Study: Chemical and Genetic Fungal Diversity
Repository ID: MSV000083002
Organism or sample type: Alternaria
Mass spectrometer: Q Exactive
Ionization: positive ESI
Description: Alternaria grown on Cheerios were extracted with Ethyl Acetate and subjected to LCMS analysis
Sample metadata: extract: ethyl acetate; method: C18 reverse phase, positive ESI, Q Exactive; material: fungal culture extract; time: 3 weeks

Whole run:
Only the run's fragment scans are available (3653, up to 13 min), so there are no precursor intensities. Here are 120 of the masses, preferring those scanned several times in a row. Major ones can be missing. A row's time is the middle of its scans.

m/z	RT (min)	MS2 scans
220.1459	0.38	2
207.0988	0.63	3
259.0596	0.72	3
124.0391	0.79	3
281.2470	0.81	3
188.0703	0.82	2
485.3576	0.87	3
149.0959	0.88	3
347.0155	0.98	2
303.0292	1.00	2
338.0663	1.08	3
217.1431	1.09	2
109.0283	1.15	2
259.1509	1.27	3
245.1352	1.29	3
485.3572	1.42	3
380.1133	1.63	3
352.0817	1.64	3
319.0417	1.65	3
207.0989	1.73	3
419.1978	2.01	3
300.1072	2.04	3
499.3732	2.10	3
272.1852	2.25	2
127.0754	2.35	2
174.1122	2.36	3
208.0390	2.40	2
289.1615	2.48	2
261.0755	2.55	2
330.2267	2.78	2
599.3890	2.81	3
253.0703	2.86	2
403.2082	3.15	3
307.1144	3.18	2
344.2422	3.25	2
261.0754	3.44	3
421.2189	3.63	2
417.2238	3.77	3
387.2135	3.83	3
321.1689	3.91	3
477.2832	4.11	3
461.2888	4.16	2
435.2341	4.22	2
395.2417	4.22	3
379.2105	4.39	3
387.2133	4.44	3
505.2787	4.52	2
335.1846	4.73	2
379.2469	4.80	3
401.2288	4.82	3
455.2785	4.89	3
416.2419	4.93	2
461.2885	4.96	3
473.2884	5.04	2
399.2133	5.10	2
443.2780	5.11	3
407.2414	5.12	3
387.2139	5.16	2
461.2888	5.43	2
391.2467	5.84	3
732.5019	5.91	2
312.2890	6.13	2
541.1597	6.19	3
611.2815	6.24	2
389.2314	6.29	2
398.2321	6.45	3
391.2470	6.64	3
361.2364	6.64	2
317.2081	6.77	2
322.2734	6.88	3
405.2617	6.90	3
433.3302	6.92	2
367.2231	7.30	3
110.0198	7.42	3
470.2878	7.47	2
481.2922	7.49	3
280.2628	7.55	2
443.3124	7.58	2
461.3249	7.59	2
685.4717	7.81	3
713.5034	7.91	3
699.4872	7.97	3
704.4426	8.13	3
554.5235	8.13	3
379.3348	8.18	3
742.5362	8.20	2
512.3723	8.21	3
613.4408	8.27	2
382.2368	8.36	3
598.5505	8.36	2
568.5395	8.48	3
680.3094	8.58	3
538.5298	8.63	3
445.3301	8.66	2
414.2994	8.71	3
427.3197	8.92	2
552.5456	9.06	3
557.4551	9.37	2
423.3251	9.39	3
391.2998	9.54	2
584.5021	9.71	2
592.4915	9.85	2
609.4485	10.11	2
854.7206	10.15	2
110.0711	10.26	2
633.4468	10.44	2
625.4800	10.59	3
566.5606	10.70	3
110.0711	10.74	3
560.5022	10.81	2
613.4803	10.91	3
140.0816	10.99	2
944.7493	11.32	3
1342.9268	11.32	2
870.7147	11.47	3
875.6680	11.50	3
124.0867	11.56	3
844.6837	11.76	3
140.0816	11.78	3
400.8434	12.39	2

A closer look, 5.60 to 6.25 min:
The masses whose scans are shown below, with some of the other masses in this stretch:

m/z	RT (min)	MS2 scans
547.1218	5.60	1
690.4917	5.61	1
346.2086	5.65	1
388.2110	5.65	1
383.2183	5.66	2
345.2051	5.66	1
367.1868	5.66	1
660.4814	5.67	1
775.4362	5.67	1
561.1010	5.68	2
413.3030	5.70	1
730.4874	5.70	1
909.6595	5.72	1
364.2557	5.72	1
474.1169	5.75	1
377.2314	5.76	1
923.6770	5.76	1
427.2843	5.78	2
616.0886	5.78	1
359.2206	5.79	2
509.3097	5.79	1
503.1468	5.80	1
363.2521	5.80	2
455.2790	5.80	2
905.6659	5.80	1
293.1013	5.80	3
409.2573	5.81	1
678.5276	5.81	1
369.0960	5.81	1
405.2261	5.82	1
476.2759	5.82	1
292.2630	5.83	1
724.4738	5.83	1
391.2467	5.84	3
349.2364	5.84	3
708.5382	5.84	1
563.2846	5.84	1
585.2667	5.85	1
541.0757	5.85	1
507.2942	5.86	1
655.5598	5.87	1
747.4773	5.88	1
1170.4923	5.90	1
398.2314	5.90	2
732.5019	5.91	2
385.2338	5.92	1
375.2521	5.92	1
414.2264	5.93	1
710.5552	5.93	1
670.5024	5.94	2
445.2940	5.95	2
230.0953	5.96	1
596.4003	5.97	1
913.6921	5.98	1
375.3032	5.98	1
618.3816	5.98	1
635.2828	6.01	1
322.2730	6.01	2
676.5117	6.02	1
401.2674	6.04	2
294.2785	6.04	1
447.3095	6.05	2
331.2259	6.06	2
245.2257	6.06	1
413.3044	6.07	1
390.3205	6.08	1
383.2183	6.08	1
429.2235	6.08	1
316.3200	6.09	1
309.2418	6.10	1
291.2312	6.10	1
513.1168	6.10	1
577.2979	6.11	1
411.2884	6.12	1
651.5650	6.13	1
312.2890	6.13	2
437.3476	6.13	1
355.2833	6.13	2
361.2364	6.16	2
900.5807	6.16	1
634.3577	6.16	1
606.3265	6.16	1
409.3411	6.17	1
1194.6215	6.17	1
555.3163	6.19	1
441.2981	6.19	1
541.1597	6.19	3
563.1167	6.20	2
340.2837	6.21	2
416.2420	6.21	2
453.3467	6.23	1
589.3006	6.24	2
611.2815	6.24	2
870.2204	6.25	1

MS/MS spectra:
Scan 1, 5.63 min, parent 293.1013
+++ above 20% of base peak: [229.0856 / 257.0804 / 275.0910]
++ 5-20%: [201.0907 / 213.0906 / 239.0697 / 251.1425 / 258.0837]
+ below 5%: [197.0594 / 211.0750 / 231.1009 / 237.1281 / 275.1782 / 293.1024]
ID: C15H16O6, [M+H]+: Altenuene or an isomer (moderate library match). COc1cc(O)c2c(c1)C1=CC(O)C(O)CC1(C)OC2=O. Compound class: Benzopyrans.

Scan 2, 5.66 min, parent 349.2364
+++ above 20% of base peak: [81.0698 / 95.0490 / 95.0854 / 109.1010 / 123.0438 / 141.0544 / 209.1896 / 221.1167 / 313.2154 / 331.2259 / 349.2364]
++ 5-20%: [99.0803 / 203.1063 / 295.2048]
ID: Ion formula C21H33O4+; adduct and structure open. Estimated probability 1.00. Likely class: Prenol lipids.

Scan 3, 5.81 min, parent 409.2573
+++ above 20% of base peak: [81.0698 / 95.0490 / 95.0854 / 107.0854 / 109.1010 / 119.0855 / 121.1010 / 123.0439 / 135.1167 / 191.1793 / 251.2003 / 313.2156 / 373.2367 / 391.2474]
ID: Formula only (level 4): ion C23H37O6+; adduct uncertain.

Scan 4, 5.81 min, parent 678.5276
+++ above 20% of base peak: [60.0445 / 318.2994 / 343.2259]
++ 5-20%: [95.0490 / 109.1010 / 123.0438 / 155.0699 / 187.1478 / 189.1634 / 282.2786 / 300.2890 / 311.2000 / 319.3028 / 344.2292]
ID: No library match. Formula candidates: C40H72NO7+, score 0.79. If right, neutral C40H71NO7, [M+H]+. Small ions: 155.0699 C8H11O3+, 123.0438 C7H7O2+, 109.1010 C8H13+, 95.0490 C6H7O+, 60.0445 C2H6NO+.

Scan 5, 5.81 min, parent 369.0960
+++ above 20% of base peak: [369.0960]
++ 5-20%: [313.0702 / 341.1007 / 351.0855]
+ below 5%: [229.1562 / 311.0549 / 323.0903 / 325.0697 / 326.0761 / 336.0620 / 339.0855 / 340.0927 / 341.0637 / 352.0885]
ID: Ion formula C20H17O7+; adduct and structure open. Estimated probability 1.00. Likely class: Anthracenes.

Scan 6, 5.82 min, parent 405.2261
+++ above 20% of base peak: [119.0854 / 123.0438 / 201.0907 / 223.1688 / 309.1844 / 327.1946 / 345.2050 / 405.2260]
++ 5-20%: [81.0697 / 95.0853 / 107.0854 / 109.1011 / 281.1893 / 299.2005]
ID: Ion formula C23H33O6+; adduct and structure open. Estimated probability 1.00. Likely class: Prenol lipids.

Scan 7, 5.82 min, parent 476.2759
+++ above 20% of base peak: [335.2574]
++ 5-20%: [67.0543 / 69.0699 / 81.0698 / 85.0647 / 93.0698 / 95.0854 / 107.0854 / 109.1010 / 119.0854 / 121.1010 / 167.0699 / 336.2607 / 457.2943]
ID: [M+H]+ of LPE 18:3, C23H42NO7P (rule-based lipid annotation).

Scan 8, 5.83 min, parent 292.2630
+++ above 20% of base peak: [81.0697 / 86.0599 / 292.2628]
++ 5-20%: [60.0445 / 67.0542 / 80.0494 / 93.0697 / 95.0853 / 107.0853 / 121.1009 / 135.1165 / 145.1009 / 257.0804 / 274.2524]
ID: Ion formula C19H34NO+; adduct and structure open. Estimated probability 0.92.

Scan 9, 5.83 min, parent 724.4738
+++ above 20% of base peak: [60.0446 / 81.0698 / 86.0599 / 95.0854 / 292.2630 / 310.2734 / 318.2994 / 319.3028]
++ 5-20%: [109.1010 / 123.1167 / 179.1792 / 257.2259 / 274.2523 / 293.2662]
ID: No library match. Formula candidates: C41H67NNaO8+, score 0.12. Small ions: 109.1010 C8H13+, 95.0854 C7H11+, 86.0599 C4H8NO+, 81.0698 C6H9+, 60.0446 C2H6NO+.

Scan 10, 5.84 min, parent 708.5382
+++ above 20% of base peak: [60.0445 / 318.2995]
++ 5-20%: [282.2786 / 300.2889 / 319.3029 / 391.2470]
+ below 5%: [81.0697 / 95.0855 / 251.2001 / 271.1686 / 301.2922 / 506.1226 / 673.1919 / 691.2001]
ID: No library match. Formula candidates: C41H74NO8+, score 0.67. If right, neutral C41H73NO8, [M+H]+. Small ions: 60.0445 C2H6NO+.

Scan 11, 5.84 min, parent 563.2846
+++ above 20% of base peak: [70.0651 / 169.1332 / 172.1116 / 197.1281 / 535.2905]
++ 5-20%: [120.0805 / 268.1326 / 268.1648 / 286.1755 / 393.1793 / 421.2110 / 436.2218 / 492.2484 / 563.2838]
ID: Ion C31H39N4O6+, likely [M+H]+ of C31H38N4O6; structure open. Estimated probability 1.00. Likely class: Peptidomimetics.
Candidates for C31H38N4O6 [M+H]+, with the chance of each: CC1NC(=O)C(C(C)C)NC(=O)C2CCCN2C(=O)C(Cc2ccccc2)NC(=O)C(Cc2ccccc2)OC1=O (in silico) (19%); not listed (81%)

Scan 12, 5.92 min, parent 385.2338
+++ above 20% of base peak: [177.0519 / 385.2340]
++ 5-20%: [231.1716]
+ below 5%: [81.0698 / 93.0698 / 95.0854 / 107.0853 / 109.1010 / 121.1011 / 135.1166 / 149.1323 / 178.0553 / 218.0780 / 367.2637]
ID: Ion C22H34NaO4+, likely [M+Na]+ of C22H34O4; structure open. Estimated probability 0.94. Likely class: Prenol lipids.
Candidates for C22H34O4 [M+Na]+, with the chance of each: Bicycloalternarene 5, COC1CCC(=O)C(CC2C(C(C)=CCC=C(C)C)CCC2(C)O)=C1O (7%); Tricycloalternarene 11b, COC1CCC2=C(CC3C(C(C)CCCC(C)CO)=CCC3(C)O2)C1=O (5%); Tricycloalternarene 11a, COC1CCC(=O)C2=C1OC1(C)CC=C(C(C)CCCC(C)CO)C1C2 (3%); not listed (85%)

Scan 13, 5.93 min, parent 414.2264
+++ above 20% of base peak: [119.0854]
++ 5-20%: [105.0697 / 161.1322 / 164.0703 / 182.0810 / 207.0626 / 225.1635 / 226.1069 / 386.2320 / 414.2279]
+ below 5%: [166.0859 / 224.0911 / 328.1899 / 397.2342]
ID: Ion formula C24H32NO5+; adduct and structure open. Estimated probability 0.98.

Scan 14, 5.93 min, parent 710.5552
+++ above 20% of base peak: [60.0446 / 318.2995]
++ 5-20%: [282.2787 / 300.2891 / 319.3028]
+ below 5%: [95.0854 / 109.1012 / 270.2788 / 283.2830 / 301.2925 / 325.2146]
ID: Tentative composition C41H76NO8+. Estimated probability 0.57.

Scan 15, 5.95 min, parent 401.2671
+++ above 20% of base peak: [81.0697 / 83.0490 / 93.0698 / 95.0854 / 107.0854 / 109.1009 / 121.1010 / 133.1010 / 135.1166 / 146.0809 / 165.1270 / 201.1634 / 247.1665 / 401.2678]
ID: Ion formula C25H37O4+; adduct and structure open. Estimated probability 1.00. Likely class: Prenol lipids.

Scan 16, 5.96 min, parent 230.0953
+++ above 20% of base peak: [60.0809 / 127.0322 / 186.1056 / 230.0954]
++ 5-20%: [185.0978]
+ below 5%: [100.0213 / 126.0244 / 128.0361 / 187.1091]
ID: [M]+, C9H16N3O2S, [nH]1c(CC(C(=O)O)[N+](C)(C)C)c[nH]c1=S, Ergothioneine [level 2]. Class: Carboxylic acids and derivatives.

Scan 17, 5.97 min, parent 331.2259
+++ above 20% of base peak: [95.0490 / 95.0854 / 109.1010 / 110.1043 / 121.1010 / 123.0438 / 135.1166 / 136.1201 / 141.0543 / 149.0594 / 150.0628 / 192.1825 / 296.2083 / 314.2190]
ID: Ion C21H31O3+, likely [M+H]+ of C21H30O3; structure open. Estimated probability 0.92.

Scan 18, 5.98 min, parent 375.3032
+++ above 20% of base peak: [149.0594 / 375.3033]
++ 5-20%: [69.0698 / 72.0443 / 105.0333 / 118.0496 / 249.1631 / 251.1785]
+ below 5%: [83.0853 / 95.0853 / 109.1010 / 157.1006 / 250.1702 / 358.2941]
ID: Tentative composition C28H39+. This ion alone may not settle the call. Much of the strong signal is not assigned to this ion.

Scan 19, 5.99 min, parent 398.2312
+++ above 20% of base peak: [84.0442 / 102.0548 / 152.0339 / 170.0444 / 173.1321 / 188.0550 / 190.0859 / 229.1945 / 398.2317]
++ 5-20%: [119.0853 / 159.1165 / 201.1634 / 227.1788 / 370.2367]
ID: Ion C24H32NO4+, likely [M+H]+ of C24H31NO4; structure open. Estimated probability 0.91. Likely class: Pyrrolines.
Candidates for C24H31NO4 [M+H]+, with the chance of each: Altercrasin E, CC=CC1C=C2C=CC3CC(C)CCC3C2(C)C(=O)C12C(=O)NC(C(C)O)C2=O (15%); CC=CC=CC1C=CC2CC(C)C=CC2C1(C)C(O)=C1C(=O)NC(C(C)O)C1=O (in silico) (10%); not listed (75%)

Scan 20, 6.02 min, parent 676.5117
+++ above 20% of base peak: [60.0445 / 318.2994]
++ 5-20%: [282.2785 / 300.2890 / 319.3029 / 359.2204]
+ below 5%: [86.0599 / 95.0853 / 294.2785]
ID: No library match. Formula candidates: C40H70NO7+, score 0.44. Small ions: 60.0445 C2H6NO+.

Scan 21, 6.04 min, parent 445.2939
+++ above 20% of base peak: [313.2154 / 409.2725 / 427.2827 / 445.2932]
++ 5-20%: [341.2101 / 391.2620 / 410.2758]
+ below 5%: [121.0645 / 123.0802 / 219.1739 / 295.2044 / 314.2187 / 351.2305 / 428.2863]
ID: Ion formula C27H41O5+; adduct and structure open. Estimated probability 1.00.

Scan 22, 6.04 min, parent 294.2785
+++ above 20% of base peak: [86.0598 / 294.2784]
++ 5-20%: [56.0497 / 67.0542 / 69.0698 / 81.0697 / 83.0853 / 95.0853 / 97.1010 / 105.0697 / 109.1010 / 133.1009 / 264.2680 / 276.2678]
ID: Ion formula C19H36NO+; adduct and structure open. Estimated probability 0.99.

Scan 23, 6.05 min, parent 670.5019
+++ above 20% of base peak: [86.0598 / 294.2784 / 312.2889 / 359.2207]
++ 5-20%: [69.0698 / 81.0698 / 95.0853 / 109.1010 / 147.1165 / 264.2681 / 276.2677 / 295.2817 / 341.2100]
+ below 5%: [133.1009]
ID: Tentative composition C41H68NO6+. Estimated probability 0.57.
Candidates for C41H64O6 [M+NH4]+, with the chance of each: CC=C(C)C(=O)OC1C(OC(=O)C(C)=CC)C2(CO)C(O)CC3(C)C(=CCC4C5(C)CCC(C)C(C)(C)C5CCC43C)C2CC1(C)C (5%); CC=C(C)C(=O)OC1C2OC(C)(C)OCC23C(O)CC2(C)C(=CCC4C5(C)CCC6OC(C)(C)CC6(C)C5CCC42C)C3CC1(C)C (5%); not listed (90%)

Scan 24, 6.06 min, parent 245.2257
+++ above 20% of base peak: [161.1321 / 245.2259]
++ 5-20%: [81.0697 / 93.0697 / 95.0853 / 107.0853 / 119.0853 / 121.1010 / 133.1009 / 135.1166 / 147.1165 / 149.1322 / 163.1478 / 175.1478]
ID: Ion formula C18H29+; adduct and structure open. Estimated probability 1.00.

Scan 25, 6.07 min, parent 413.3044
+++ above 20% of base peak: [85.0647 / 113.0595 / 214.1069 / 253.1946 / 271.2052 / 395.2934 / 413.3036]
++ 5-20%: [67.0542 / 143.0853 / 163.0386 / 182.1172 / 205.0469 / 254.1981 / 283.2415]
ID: Ion formula C27H41O3+; adduct and structure open. Estimated probability 0.99. Likely class: Steroids and steroid derivatives.

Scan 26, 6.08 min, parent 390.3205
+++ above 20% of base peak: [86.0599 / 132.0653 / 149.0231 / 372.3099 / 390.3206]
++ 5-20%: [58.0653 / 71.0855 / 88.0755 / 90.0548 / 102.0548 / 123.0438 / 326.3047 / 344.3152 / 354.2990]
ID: Ion C21H44NO5+, likely [M+H]+ of C21H43NO5; structure open. Estimated probability 0.99.

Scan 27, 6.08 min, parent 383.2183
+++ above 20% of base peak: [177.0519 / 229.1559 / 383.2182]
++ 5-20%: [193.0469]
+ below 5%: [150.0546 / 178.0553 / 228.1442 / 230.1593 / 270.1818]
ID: Ion C22H32NaO4+, likely [M+Na]+ of C22H32O4; structure open. Estimated probability 0.97. Likely class: Prenol lipids.

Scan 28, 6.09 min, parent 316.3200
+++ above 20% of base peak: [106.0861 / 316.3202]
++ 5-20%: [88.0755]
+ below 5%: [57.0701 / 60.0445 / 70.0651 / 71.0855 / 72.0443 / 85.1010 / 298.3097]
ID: Ion formula C19H42NO2+; adduct and structure open. Estimated probability 1.00.

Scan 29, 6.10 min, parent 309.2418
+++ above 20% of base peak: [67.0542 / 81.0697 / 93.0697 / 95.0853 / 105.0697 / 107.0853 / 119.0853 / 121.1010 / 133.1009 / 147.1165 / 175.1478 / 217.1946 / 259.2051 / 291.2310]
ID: Ion formula C19H33O3+; adduct and structure open. Estimated probability 1.00.

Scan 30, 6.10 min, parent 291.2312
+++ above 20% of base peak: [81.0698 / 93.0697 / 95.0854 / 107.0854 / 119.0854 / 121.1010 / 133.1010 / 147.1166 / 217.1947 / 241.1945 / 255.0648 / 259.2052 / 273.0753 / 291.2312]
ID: Ion formula C19H31O2+; adduct and structure open. Estimated probability 1.00.

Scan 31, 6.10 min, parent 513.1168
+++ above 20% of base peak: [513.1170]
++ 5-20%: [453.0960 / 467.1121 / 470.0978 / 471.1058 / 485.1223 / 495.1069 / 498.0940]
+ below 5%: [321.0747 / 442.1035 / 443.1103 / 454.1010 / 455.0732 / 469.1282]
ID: Ion formula C29H21O9+; adduct and structure open. Estimated probability 0.93.

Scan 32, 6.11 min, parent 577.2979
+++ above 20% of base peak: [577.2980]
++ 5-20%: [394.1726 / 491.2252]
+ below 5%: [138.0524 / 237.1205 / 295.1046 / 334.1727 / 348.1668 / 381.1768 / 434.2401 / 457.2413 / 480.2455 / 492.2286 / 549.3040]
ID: Ion C30H42N4NaO6+, likely [M+Na]+ of C30H42N4O6; structure open. Estimated probability 0.95. Likely class: Peptidomimetics.
Candidates for C30H42N4O6 [M+Na]+, with the chance of each: CC(C)CC1OC(=O)C2CCCN2C(=O)C(C(C)C)NC(=O)C2CCCN2C(=O)C(Cc2ccccc2)NC1=O (in silico) (12%); CCC(C)C1NC(=O)C(Cc2ccccc2)OC(=O)C2CCCN2C(=O)C(C(C)C)NC(=O)C2CCCN2C1=O (in silico) (5%); not listed (83%)

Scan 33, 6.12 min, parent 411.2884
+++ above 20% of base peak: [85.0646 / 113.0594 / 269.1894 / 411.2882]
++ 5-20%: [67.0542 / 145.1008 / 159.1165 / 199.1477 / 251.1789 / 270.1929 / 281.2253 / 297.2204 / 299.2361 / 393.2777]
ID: Ion formula C27H39O3+; adduct and structure open. Estimated probability 1.00. Likely class: Steroids and steroid derivatives.

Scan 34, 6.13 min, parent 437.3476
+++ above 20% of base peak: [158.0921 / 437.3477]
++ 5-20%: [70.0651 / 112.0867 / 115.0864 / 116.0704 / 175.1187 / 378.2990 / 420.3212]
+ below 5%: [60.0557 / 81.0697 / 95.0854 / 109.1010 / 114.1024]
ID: Ion C24H45N4O3+, likely [M+H]+ of C24H44N4O3; structure open. Estimated probability 0.99. Likely class: Carboxylic acids and derivatives.

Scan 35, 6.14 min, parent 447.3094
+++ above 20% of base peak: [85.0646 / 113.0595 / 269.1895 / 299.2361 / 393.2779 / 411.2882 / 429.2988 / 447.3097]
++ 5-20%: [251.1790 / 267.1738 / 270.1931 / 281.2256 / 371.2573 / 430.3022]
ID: Ion formula C27H43O5+; adduct and structure open. Estimated probability 1.00. Likely class: Steroids and steroid derivatives.

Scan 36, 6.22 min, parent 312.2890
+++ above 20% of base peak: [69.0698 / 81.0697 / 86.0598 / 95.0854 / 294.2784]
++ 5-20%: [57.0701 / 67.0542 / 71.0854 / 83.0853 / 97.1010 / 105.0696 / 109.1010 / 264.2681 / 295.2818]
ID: Ion formula C19H38NO2+; adduct and structure open. Estimated probability 1.00.

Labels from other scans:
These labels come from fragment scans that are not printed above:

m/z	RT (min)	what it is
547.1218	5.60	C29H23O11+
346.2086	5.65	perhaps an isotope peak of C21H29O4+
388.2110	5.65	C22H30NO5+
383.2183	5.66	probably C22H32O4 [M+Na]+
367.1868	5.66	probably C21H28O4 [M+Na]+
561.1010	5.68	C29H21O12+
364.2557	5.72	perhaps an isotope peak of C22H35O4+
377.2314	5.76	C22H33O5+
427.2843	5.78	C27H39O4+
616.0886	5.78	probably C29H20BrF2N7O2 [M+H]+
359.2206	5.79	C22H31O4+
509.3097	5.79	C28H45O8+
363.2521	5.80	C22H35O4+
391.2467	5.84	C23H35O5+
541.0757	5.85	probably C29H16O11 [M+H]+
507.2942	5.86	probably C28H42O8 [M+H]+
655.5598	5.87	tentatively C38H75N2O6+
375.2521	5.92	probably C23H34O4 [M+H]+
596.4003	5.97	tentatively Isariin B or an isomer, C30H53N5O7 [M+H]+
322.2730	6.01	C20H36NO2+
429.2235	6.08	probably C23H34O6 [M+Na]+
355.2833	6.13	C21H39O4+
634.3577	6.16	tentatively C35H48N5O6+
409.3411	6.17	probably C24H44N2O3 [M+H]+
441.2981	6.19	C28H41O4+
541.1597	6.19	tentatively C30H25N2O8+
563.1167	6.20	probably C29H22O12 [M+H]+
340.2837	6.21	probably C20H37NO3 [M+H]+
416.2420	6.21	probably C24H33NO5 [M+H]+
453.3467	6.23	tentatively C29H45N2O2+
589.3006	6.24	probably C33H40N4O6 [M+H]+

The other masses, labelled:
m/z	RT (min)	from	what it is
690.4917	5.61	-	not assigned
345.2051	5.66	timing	probably [M+H]+ of the molecule that gives 367.1868 (C21H28O4)
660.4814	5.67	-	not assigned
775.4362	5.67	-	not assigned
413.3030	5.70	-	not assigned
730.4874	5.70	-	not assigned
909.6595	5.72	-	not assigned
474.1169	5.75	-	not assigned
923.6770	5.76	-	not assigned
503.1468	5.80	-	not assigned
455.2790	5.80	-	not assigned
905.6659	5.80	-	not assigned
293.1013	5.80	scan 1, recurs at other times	tentatively Altenuene or an isomer, C15H16O6 [M+H]+ (perhaps background, or a peak's tail)
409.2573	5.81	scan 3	C23H37O6+
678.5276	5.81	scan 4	not assigned
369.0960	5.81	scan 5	C20H17O7+
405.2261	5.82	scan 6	C23H33O6+
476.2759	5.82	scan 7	LPE 18:3, C23H42NO7P [M+H]+
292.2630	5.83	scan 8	C19H34NO+
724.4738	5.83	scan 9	not assigned
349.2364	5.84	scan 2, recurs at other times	C21H33O4+ (perhaps background, or a peak's tail)
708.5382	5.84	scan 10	not assigned
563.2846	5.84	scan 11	probably C31H38N4O6 [M+H]+
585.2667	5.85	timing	probably [M+Na]+ of the molecule that gives 563.2846 (C31H38N4O6)
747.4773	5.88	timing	probably [2M+Na]+ of the molecule that gives 385.2338 (C22H34O4)
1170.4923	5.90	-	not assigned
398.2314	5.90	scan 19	probably C24H31NO4 [M+H]+
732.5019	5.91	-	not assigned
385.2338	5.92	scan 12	probably C22H34O4 [M+Na]+
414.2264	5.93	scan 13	C24H32NO5+
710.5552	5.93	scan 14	tentatively C41H76NO8+
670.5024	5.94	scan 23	tentatively C41H68NO6+
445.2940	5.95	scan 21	C27H41O5+
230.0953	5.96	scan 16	putatively Ergothioneine, C9H16N3O2S [M]+
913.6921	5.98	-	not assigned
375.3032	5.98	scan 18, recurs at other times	tentatively C28H39+ (the spectrum may be mixed) (perhaps background, or a peak's tail)
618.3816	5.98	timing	probably [M+Na]+ of the molecule that gives 596.4003 (tentatively Isariin B or an isomer)
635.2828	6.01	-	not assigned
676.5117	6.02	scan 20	not assigned
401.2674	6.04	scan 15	C25H37O4+
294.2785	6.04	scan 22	C19H36NO+
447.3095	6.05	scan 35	C27H43O5+
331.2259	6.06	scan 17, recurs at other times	probably C21H30O3 [M+H]+ (perhaps background, or a peak's tail)
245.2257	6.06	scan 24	C18H29+
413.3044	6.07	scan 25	C27H41O3+
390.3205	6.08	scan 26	probably C21H43NO5 [M+H]+
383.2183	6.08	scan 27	probably C22H32O4 [M+Na]+
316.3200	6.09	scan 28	C19H42NO2+
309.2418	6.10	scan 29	C19H33O3+
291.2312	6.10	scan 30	C19H31O2+
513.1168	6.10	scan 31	C29H21O9+
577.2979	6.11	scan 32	probably C30H42N4O6 [M+Na]+
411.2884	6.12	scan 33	C27H39O3+
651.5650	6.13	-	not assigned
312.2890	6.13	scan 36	C19H38NO2+
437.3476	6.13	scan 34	probably C24H44N4O3 [M+H]+
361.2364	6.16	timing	probably [M+H]+ of the molecule that gives 383.2183 (C22H32O4)
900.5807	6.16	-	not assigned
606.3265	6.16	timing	probably [M+NH4]+ of the molecule that gives 589.3006 (C33H40N4O6)
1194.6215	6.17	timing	probably [2M+NH4]+ of the molecule that gives 589.3006 (C33H40N4O6)
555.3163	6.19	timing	probably [M+H]+ of the molecule that gives 577.2979 (C30H42N4O6)
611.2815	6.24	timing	probably [M+Na]+ of the molecule that gives 589.3006 (C33H40N4O6)
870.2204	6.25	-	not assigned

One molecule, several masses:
- At 5.66 min, 2 masses probably come from one molecule, C21H28O4: 367.1868 [M+Na]+ and 345.2051 [M+H]+.
- At 5.84 min, 2 masses probably come from one molecule, C31H38N4O6: 563.2846 [M+H]+ and 585.2667 [M+Na]+.
- At 5.92 min, 2 masses probably come from one molecule, C22H34O4: 385.2338 [M+Na]+ and 747.4773 [2M+Na]+.
- At 5.97 min, 2 masses probably come from one molecule, tentatively Isariin B or an isomer (C30H53N5O7): 596.4003 [M+H]+ and 618.3816 [M+Na]+.
- At 6.08 min, 2 masses probably come from one molecule, C22H32O4: 383.2183 [M+Na]+ and 361.2364 [M+H]+.
- At 6.11 min, 2 masses probably come from one molecule, C30H42N4O6: 577.2979 [M+Na]+ and 555.3163 [M+H]+.
- At 6.24 min, 4 masses probably come from one molecule, C33H40N4O6: 589.3006 [M+H]+, 611.2815 [M+Na]+, 606.3265 [M+NH4]+ and 1194.6215 [2M+NH4]+.